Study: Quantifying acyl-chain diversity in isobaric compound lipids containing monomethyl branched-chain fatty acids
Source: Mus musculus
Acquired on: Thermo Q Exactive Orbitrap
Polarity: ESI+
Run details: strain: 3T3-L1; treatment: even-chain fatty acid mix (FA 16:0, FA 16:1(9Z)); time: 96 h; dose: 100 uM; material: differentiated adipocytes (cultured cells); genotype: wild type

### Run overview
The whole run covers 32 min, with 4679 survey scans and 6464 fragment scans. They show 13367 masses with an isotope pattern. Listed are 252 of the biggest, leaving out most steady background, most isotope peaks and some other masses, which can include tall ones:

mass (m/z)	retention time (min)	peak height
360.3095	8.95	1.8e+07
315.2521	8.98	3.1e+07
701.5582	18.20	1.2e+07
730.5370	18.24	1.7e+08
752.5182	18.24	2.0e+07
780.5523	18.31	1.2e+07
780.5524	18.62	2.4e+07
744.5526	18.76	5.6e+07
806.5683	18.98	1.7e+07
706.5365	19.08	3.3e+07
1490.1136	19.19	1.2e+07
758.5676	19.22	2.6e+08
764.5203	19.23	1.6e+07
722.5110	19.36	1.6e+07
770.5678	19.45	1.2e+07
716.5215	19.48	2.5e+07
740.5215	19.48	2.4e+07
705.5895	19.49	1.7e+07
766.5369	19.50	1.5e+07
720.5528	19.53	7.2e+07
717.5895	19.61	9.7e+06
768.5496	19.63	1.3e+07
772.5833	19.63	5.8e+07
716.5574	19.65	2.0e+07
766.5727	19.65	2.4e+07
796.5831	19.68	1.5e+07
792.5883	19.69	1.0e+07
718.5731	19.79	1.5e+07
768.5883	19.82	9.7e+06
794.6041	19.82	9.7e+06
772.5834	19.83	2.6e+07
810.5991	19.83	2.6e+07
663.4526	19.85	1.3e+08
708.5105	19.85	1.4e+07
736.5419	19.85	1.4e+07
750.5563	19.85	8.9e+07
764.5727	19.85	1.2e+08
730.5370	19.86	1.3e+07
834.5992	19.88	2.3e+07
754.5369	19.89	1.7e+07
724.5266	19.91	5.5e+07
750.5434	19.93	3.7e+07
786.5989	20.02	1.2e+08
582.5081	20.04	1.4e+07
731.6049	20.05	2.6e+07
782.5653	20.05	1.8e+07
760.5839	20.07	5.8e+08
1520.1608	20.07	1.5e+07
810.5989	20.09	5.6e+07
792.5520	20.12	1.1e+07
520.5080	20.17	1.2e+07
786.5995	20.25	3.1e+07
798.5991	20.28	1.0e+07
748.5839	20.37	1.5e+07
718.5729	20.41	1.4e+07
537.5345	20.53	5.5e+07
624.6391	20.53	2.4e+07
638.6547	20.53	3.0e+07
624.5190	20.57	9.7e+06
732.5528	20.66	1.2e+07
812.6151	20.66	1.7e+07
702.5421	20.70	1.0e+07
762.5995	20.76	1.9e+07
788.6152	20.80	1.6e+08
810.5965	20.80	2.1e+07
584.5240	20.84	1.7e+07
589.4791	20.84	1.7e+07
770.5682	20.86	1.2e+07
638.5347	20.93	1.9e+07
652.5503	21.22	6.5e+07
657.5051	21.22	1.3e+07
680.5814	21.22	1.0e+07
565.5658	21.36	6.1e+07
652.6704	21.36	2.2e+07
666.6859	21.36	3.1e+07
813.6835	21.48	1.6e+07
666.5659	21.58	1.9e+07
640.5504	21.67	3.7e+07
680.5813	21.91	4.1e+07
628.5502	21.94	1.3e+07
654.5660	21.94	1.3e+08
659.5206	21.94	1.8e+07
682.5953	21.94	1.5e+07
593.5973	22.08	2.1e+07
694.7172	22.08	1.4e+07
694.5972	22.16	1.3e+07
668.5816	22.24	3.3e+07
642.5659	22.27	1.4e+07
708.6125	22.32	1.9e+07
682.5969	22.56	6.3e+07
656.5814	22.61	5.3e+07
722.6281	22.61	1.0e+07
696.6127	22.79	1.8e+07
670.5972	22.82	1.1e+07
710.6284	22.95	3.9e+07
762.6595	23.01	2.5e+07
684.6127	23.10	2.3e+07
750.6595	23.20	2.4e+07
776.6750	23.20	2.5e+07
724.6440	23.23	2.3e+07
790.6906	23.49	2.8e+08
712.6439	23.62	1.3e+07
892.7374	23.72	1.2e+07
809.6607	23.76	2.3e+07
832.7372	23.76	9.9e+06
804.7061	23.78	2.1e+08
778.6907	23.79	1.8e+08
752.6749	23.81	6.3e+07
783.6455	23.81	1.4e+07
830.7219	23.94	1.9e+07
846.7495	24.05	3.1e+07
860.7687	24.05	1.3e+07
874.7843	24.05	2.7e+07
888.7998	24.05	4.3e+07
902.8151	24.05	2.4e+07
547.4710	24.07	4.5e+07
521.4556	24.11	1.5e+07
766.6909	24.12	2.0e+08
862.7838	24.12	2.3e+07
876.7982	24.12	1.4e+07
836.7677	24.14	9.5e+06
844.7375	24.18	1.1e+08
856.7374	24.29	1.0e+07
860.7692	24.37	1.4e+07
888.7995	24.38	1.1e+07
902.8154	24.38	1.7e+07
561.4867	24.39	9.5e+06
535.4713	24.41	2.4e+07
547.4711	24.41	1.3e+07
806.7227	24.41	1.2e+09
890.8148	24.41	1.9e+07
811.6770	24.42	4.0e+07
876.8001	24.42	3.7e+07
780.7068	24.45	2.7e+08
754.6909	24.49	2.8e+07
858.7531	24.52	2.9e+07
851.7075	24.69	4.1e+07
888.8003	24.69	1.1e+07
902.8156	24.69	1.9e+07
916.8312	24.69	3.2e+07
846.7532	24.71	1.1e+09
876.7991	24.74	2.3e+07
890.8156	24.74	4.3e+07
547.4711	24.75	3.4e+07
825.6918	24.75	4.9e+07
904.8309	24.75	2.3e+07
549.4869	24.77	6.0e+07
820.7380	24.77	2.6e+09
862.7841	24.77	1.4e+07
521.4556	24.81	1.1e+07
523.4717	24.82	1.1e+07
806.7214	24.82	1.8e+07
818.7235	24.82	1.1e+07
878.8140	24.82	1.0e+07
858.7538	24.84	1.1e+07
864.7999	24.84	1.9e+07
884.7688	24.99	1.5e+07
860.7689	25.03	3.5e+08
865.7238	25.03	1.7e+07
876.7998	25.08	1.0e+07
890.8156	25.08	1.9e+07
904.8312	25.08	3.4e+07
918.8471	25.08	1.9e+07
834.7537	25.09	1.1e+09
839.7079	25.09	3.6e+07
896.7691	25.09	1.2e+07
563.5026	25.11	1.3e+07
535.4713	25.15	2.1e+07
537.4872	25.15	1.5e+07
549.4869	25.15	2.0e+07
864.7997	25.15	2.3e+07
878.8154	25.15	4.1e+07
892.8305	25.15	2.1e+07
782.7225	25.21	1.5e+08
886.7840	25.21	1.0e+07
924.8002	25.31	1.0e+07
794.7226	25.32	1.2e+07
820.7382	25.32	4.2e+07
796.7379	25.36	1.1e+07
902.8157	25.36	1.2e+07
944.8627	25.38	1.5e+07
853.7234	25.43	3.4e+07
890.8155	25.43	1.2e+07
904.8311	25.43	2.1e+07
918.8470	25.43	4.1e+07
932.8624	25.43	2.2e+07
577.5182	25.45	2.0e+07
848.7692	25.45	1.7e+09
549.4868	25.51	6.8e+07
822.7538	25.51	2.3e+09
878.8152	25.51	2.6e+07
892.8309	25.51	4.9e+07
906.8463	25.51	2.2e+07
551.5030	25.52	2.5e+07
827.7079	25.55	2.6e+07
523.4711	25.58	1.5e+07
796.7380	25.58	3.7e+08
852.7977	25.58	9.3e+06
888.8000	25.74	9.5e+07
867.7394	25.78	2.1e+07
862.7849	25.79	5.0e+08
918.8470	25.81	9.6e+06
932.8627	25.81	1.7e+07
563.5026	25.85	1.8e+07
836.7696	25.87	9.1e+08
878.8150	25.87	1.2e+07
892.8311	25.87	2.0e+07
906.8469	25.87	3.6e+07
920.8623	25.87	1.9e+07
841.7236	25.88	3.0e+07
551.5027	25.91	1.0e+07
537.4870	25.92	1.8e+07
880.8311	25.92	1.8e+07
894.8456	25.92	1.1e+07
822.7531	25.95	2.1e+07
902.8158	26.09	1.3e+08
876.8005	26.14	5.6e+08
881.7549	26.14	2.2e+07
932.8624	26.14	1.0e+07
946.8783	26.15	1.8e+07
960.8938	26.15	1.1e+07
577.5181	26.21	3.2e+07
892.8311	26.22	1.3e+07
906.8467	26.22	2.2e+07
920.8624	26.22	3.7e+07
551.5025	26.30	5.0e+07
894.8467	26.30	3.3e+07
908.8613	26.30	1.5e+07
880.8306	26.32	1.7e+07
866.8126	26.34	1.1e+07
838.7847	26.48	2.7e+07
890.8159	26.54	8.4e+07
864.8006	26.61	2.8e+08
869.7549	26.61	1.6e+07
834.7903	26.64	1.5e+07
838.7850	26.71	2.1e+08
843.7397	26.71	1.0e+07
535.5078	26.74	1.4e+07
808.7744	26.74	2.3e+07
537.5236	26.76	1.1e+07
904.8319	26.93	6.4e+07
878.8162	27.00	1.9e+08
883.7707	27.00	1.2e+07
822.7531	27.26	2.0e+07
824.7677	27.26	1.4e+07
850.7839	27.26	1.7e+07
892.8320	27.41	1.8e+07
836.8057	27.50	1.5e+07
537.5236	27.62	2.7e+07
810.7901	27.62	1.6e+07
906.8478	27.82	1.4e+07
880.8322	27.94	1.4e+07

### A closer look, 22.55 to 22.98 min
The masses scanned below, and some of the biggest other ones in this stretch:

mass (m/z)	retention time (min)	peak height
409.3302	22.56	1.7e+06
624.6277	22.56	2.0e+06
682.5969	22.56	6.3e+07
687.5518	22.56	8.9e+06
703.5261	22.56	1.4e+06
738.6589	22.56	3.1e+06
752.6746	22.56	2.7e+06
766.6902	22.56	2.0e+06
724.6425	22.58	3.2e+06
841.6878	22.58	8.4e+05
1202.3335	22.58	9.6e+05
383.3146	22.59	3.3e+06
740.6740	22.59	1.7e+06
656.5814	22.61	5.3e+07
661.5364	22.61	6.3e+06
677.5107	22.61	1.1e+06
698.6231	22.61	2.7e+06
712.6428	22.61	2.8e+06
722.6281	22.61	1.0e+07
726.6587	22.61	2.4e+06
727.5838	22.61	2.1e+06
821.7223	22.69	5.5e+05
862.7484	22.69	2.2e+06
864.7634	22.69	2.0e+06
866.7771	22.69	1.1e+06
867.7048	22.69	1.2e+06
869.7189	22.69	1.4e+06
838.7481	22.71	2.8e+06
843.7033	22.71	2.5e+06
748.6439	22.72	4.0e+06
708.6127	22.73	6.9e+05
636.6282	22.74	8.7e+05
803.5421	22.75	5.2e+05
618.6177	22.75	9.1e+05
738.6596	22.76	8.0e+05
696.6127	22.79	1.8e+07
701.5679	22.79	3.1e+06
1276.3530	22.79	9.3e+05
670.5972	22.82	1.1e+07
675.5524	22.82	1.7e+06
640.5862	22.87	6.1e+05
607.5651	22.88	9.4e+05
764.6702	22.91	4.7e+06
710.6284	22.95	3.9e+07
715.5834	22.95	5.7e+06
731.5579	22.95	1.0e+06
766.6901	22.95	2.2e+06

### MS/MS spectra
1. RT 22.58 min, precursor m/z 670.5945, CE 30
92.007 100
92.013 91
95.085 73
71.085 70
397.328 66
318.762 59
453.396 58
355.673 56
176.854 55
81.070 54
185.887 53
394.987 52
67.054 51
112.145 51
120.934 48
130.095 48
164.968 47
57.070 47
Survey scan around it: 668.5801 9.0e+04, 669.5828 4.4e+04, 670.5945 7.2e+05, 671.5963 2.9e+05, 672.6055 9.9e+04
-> The ion is C40H80NO6+. This scan alone may not settle the call.

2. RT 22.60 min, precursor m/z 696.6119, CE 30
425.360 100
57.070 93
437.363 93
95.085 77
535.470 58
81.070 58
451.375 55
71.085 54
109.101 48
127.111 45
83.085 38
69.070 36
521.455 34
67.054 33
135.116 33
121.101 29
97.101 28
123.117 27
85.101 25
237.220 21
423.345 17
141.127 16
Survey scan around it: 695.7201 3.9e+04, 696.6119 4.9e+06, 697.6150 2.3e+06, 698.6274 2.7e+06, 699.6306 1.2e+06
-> triacylglycerol; TG 39:1; C42H78O6; [M+NH4]+.
Peak assignments: 535.470 C34H63O4+; 521.455 C33H61O4+; 437.363 C27H49O4+; 423.345 C26H47O4+; 237.220 C16H29O+; 141.127 C9H17O+; 135.116 C10H15+; 127.111 C8H15O+; 123.117 C9H15+; 121.101 C9H13+; 109.101 C8H13+; 97.101 C7H13+; 95.085 C7H11+; 85.101 C6H13+; 83.085 C6H11+; 81.070 C6H9+; 71.085 C5H11+; 69.070 C5H9+; 67.054 C5H7+; 57.070 C4H9+

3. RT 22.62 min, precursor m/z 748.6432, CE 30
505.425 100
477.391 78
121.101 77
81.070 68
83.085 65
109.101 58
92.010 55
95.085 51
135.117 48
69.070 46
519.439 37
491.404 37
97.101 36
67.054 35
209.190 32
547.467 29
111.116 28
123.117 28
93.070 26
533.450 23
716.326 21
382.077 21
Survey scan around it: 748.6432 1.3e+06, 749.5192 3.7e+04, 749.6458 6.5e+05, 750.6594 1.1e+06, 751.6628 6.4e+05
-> Likely formula C46H82O6 ([M+NH4]+, ion C46H86NO6+). Confidence 0.98. Class: Glycerolipids.
Peak assignments: 519.439 C33H59O4+; 505.425 C32H57O4+; 209.190 C14H25O+; 135.117 C10H15+; 123.117 C9H15+; 121.101 C9H13+; 111.116 C8H15+; 109.101 C8H13+; 97.101 C7H13+; 95.085 C7H11+; 93.070 C7H9+; 83.085 C6H11+; 81.070 C6H9+; 69.070 C5H9+; 67.054 C5H7+

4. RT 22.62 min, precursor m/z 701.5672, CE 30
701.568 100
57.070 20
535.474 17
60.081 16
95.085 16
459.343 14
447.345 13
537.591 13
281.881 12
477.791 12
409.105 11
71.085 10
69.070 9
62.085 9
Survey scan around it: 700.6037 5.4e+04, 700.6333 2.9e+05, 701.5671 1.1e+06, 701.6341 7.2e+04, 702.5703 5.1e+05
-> Appears at about the same time as scan 2, and the two masses fit one molecule, C42H78O6, as [M+NH4]+ there and [M+Na]+ here. The ion is then C42H78NaO6+.

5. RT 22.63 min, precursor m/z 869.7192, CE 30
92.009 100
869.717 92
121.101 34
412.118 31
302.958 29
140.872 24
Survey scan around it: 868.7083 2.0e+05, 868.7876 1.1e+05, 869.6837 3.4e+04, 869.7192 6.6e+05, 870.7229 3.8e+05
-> Tentative composition C53H98NaO7+. Another ion of the same compound would help confirm this.

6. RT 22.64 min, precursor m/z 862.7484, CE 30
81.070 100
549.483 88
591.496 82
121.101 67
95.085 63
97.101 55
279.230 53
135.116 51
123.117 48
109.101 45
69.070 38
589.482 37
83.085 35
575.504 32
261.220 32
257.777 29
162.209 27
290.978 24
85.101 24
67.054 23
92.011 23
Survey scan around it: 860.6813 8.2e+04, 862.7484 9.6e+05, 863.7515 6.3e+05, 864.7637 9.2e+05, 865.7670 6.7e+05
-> Tentative composition C53H100NO7+.
Peak assignments: 591.496 C37H67O5+; 589.482 C37H65O5+; 279.230 C18H31O2+; 261.220 C18H29O+; 135.116 C10H15+; 123.117 C9H15+; 121.101 C9H13+; 109.101 C8H13+; 97.101 C7H13+; 95.085 C7H11+; 85.101 C6H13+; 83.085 C6H11+; 81.070 C6H9+; 69.070 C5H9+; 67.054 C5H7+

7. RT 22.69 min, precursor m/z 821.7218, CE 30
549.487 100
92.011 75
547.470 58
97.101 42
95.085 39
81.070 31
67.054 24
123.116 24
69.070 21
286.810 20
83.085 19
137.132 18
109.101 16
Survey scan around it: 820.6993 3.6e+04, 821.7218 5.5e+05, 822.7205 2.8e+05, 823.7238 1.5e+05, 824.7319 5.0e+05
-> Tentative composition C51H97O7+. Another ion of the same compound would help confirm this. Confidence 0.75.
Peak assignments: 549.487 C35H65O4+; 547.470 C35H63O4+; 137.132 C10H17+; 123.116 C9H15+; 109.101 C8H13+; 97.101 C7H13+; 95.085 C7H11+; 83.085 C6H11+; 81.070 C6H9+; 69.070 C5H9+; 67.054 C5H7+

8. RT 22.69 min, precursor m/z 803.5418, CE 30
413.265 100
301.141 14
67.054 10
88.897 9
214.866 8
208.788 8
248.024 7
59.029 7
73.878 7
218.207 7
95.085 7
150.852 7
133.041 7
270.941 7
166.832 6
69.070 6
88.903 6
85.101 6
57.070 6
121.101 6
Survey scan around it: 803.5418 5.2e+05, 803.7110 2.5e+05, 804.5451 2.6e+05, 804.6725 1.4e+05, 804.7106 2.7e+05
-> Tentative composition C48H76NaO8+. Confidence 0.58.
Peak assignments: 413.265 C24H38NaO4+; 301.141 C16H22NaO4+; 121.101 C9H13+; 95.085 C7H11+; 85.101 C6H13+; 69.070 C5H9+; 67.054 C5H7+; 57.070 C4H9+

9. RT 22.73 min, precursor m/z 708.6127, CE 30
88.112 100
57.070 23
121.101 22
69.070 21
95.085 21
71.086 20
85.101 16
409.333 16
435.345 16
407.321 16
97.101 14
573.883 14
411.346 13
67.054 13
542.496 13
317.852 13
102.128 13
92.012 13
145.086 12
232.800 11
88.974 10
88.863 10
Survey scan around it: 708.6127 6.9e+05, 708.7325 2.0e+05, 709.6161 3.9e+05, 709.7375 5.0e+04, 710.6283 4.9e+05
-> Tentative composition C43H82NO6+. Confidence 0.70.
Peak assignments: 435.345 C27H47O4+; 411.346 C25H47O4+; 145.086 C7H13O3+; 121.101 C9H13+; 97.101 C7H13+; 95.085 C7H11+; 85.101 C6H13+; 71.086 C5H11+; 69.070 C5H9+; 67.054 C5H7+; 57.070 C4H9+

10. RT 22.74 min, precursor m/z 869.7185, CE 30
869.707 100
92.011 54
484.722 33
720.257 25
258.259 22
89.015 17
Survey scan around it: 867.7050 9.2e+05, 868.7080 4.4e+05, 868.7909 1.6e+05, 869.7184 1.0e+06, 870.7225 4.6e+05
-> The ion is C53H98NaO7+. Another ion of the same compound would help confirm this.

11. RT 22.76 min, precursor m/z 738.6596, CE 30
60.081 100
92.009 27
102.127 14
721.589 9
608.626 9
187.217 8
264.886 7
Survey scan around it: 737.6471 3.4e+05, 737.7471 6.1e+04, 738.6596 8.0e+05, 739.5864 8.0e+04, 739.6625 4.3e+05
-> Tentative composition C45H88NO6+. This scan alone may not settle the call. Confidence 0.71.

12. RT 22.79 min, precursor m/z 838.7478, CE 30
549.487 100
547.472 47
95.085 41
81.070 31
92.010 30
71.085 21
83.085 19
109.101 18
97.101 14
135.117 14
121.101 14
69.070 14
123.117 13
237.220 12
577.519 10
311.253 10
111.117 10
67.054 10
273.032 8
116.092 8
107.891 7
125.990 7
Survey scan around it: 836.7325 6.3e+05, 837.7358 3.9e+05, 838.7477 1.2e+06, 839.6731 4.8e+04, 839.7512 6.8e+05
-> Appears at about the same time as scan 7, and together they fit one molecule, C51H96O7, as [M+H]+ there and [M+NH4]+ here. So this ion is probably C51H100NO7+.
Peak assignments: 577.519 C37H69O4+; 549.487 C35H65O4+; 237.220 C16H29O+; 135.117 C10H15+; 123.117 C9H15+; 121.101 C9H13+; 111.117 C8H15+; 109.101 C8H13+; 97.101 C7H13+; 95.085 C7H11+; 83.085 C6H11+; 81.070 C6H9+; 71.085 C5H11+; 69.070 C5H9+; 67.054 C5H7+

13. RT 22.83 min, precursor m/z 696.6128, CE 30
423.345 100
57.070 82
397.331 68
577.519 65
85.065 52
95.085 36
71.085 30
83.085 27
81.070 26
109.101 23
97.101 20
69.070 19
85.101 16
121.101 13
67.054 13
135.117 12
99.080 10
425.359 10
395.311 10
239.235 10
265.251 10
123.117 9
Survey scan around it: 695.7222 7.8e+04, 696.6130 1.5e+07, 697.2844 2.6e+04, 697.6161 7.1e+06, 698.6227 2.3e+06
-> Tentative composition C42H82NO6+.
Peak assignments: 577.519 C37H69O4+; 423.345 C26H47O4+; 397.331 C24H45O4+; 265.251 C18H33O+; 135.117 C10H15+; 123.117 C9H15+; 121.101 C9H13+; 109.101 C8H13+; 99.080 C6H11O+; 97.101 C7H13+; 95.085 C7H11+; 85.101 C6H13+; 85.065 C5H9O+; 83.085 C6H11+; 81.070 C6H9+; 71.085 C5H11+; 69.070 C5H9+; 67.054 C5H7+; 57.070 C4H9+

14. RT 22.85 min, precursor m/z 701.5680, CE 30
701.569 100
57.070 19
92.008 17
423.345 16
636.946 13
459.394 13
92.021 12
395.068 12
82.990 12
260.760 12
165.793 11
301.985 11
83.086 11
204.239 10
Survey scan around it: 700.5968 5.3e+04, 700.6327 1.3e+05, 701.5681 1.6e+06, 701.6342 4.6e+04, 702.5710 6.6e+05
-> This mass peaks at the same time as that of scan 2, and the two masses fit one molecule, C42H78O6, as [M+NH4]+ there and [M+Na]+ here. That would make the ion C42H78NaO6+.

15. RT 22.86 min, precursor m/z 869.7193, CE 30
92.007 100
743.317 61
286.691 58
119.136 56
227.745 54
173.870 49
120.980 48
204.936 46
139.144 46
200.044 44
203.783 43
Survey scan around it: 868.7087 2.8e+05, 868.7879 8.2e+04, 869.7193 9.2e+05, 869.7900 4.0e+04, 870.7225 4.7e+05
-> The ion is C53H98NaO7+. Another ion of the same compound would help confirm this. Some main peaks are unassigned, so the spectrum may be mixed.

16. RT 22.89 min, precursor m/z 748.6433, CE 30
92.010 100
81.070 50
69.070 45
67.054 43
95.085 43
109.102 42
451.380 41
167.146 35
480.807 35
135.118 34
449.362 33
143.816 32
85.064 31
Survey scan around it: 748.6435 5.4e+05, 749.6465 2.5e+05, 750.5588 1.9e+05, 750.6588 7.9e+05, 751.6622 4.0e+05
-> Likely formula C46H82O6 ([M+NH4]+, ion C46H86NO6+). Confidence 0.89.
Candidates for C46H86NO6 [M]+, with the chance of each: CCCCCCCCC=CCCCCCCCC(=O)OCC(COC(=O)CCCCCCCC=CCCCCCCCC)OC(=O)CCC[N+](C)(C)C, p=0.11; other, p=0.89
Peak assignments: 449.362 C28H49O4+; 109.102 C8H13+; 95.085 C7H11+; 85.064 C5H9O+; 81.070 C6H9+; 69.070 C5H9+; 67.054 C5H7+

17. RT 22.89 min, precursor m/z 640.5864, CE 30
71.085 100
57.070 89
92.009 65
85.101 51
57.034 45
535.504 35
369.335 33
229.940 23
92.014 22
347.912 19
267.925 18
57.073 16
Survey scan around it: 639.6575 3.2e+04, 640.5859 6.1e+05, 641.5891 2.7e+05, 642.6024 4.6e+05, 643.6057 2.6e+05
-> Tentative composition C39H78NO5+. Confidence 0.80. Class: Glycerolipids.
Peak assignments: 369.335 C23H45O3+; 85.101 C6H13+; 71.085 C5H11+; 57.070 C4H9+; 57.034 C3H5O+

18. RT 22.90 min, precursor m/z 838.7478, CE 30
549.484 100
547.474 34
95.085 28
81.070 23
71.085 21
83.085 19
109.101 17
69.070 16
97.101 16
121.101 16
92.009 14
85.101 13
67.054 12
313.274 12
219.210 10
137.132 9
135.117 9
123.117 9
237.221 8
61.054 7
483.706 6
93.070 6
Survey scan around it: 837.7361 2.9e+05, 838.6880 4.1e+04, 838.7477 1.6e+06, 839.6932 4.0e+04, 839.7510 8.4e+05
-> This mass peaks at the same time as that of scan 7, and together they fit one molecule, C51H96O7, as [M+H]+ there and [M+NH4]+ here. So this ion is probably C51H100NO7+.
Peak assignments: 313.274 C19H37O3+; 237.221 C16H29O+; 219.210 C16H27+; 137.132 C10H17+; 135.117 C10H15+; 123.117 C9H15+; 121.101 C9H13+; 109.101 C8H13+; 97.101 C7H13+; 95.085 C7H11+; 93.070 C7H9+; 85.101 C6H13+; 83.085 C6H11+; 81.070 C6H9+; 71.085 C5H11+; 69.070 C5H9+; 67.054 C5H7+

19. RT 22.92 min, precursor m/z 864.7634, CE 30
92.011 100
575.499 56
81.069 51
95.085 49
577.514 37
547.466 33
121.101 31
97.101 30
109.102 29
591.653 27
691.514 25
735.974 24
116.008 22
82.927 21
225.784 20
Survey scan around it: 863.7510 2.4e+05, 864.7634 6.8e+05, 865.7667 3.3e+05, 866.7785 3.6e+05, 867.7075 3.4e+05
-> Tentative composition C53H102NO7+. This scan alone may not settle the call.

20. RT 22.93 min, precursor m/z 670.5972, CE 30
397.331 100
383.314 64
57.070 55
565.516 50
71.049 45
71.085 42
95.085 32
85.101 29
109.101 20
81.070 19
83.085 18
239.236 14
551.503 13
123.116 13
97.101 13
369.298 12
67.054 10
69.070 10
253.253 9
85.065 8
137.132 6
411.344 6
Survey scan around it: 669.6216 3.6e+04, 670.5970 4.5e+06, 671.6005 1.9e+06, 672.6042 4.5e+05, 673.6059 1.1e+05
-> Likely formula C40H76O6 ([M+NH4]+, ion C40H80NO6+). Confidence 0.97. Class: Glycerolipids.
Peak assignments: 565.516 C36H69O4+; 551.503 C35H67O4+; 397.331 C24H45O4+; 383.314 C23H43O4+; 253.253 C17H33O+; 239.236 C16H31O+; 137.132 C10H17+; 123.116 C9H15+; 109.101 C8H13+; 97.101 C7H13+; 95.085 C7H11+; 85.101 C6H13+; 85.065 C5H9O+; 83.085 C6H11+; 81.070 C6H9+; 71.085 C5H11+; 71.049 C4H7O+; 69.070 C5H9+; 67.054 C5H7+; 57.070 C4H9+

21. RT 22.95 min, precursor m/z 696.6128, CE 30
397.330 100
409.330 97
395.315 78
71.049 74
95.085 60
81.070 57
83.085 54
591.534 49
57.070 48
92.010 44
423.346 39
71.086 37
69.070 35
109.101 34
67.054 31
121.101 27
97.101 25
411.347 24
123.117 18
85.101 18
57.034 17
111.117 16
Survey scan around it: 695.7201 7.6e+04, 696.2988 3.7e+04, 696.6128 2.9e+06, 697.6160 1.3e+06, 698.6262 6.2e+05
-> Tentative composition C42H82NO6+.
Peak assignments: 591.534 C38H71O4+; 423.346 C26H47O4+; 411.347 C25H47O4+; 409.330 C25H45O4+; 397.330 C24H45O4+; 395.315 C24H43O4+; 123.117 C9H15+; 121.101 C9H13+; 111.117 C8H15+; 109.101 C8H13+; 97.101 C7H13+; 95.085 C7H11+; 85.101 C6H13+; 83.085 C6H11+; 81.070 C6H9+; 71.086 C5H11+; 71.049 C4H7O+; 69.070 C5H9+; 67.054 C5H7+; 57.070 C4H9+; 57.034 C3H5O+

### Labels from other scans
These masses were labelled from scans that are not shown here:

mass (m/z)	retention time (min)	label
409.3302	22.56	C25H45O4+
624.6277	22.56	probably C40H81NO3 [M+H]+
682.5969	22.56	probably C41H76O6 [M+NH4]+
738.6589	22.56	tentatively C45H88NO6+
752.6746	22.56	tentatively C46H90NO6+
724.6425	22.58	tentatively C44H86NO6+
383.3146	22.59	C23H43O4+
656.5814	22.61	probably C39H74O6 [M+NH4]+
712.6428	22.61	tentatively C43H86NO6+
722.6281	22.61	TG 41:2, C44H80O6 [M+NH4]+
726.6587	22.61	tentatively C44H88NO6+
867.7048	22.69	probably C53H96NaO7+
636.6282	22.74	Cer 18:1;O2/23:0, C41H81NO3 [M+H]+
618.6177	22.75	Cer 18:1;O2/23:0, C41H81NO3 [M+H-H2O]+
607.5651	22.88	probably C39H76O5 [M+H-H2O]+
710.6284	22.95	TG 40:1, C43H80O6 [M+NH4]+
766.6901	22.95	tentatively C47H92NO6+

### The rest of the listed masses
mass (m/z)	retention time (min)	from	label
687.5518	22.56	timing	probably [M+Na]+ of the molecule that gives 682.5969 (C41H76O6)
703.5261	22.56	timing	probably [M+K]+ of the molecule that gives 682.5969 (C41H76O6)
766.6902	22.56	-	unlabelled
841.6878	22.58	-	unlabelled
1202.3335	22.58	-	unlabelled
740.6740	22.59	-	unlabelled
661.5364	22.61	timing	probably [M+Na]+ of the molecule that gives 656.5814 (C39H74O6)
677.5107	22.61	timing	probably [M+K]+ of the molecule that gives 656.5814 (C39H74O6)
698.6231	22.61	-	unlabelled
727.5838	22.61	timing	probably [M+Na]+ of the molecule that gives 722.6281 (TG 41:2)
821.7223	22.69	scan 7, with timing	probably [M+H]+ of the molecule that gives 838.7481 (tentatively C51H96O7)
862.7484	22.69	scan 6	tentatively C53H100NO7+
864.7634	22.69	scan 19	tentatively C53H102NO7+
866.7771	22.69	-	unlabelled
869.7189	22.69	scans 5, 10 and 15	tentatively C53H98NaO7+
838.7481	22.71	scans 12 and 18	tentatively C51H100NO7+, which with 821.7223 and 843.7033 fits [M+NH4]+ of C51H96O7
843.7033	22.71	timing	probably [M+Na]+ of the molecule that gives 838.7481 (tentatively C51H96O7)
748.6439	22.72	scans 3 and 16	probably C46H82O6 [M+NH4]+
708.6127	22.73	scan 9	tentatively C43H82NO6+
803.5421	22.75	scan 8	tentatively C48H76NaO8+
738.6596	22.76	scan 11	tentatively C45H88NO6+
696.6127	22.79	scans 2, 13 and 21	TG 39:1, C42H78O6 [M+NH4]+
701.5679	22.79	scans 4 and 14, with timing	probably [M+Na]+ of the molecule that gives 696.6127 (TG 39:1)
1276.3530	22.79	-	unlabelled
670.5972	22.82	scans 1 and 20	probably C40H76O6 [M+NH4]+
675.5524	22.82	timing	probably [M+Na]+ of the molecule that gives 670.5972 (C40H76O6)
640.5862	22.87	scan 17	tentatively C39H78NO5+
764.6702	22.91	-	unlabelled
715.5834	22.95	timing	probably [M+Na]+ of the molecule that gives 710.6284 (TG 40:1)
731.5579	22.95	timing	probably [M+K]+ of the molecule that gives 710.6284 (TG 40:1)

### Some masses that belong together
- At 22.56 min, 3 masses probably come from one molecule, C41H76O6: 682.5969 [M+NH4]+, 687.5518 [M+Na]+ and 703.5261 [M+K]+.
- At 22.61 min, 2 masses probably come from one molecule, TG 41:2 (C44H80O6): 722.6281 [M+NH4]+ and 727.5838 [M+Na]+.
- At 22.61 min, 3 masses probably come from one molecule, C39H74O6: 656.5814 [M+NH4]+, 661.5364 [M+Na]+ and 677.5107 [M+K]+.
- At 22.71 min, 3 masses probably come from one molecule, C51H96O7: 838.7481 [M+NH4]+, 821.7223 [M+H]+ and 843.7033 [M+Na]+.
- At 22.79 min, 2 masses probably come from one molecule, TG 39:1 (C42H78O6): 696.6127 [M+NH4]+ and 701.5679 [M+Na]+.
- At 22.82 min, 2 masses probably come from one molecule, C40H76O6: 670.5972 [M+NH4]+ and 675.5524 [M+Na]+.
- At 22.95 min, 3 masses probably come from one molecule, TG 40:1 (C43H80O6): 710.6284 [M+NH4]+, 715.5834 [M+Na]+ and 731.5579 [M+K]+.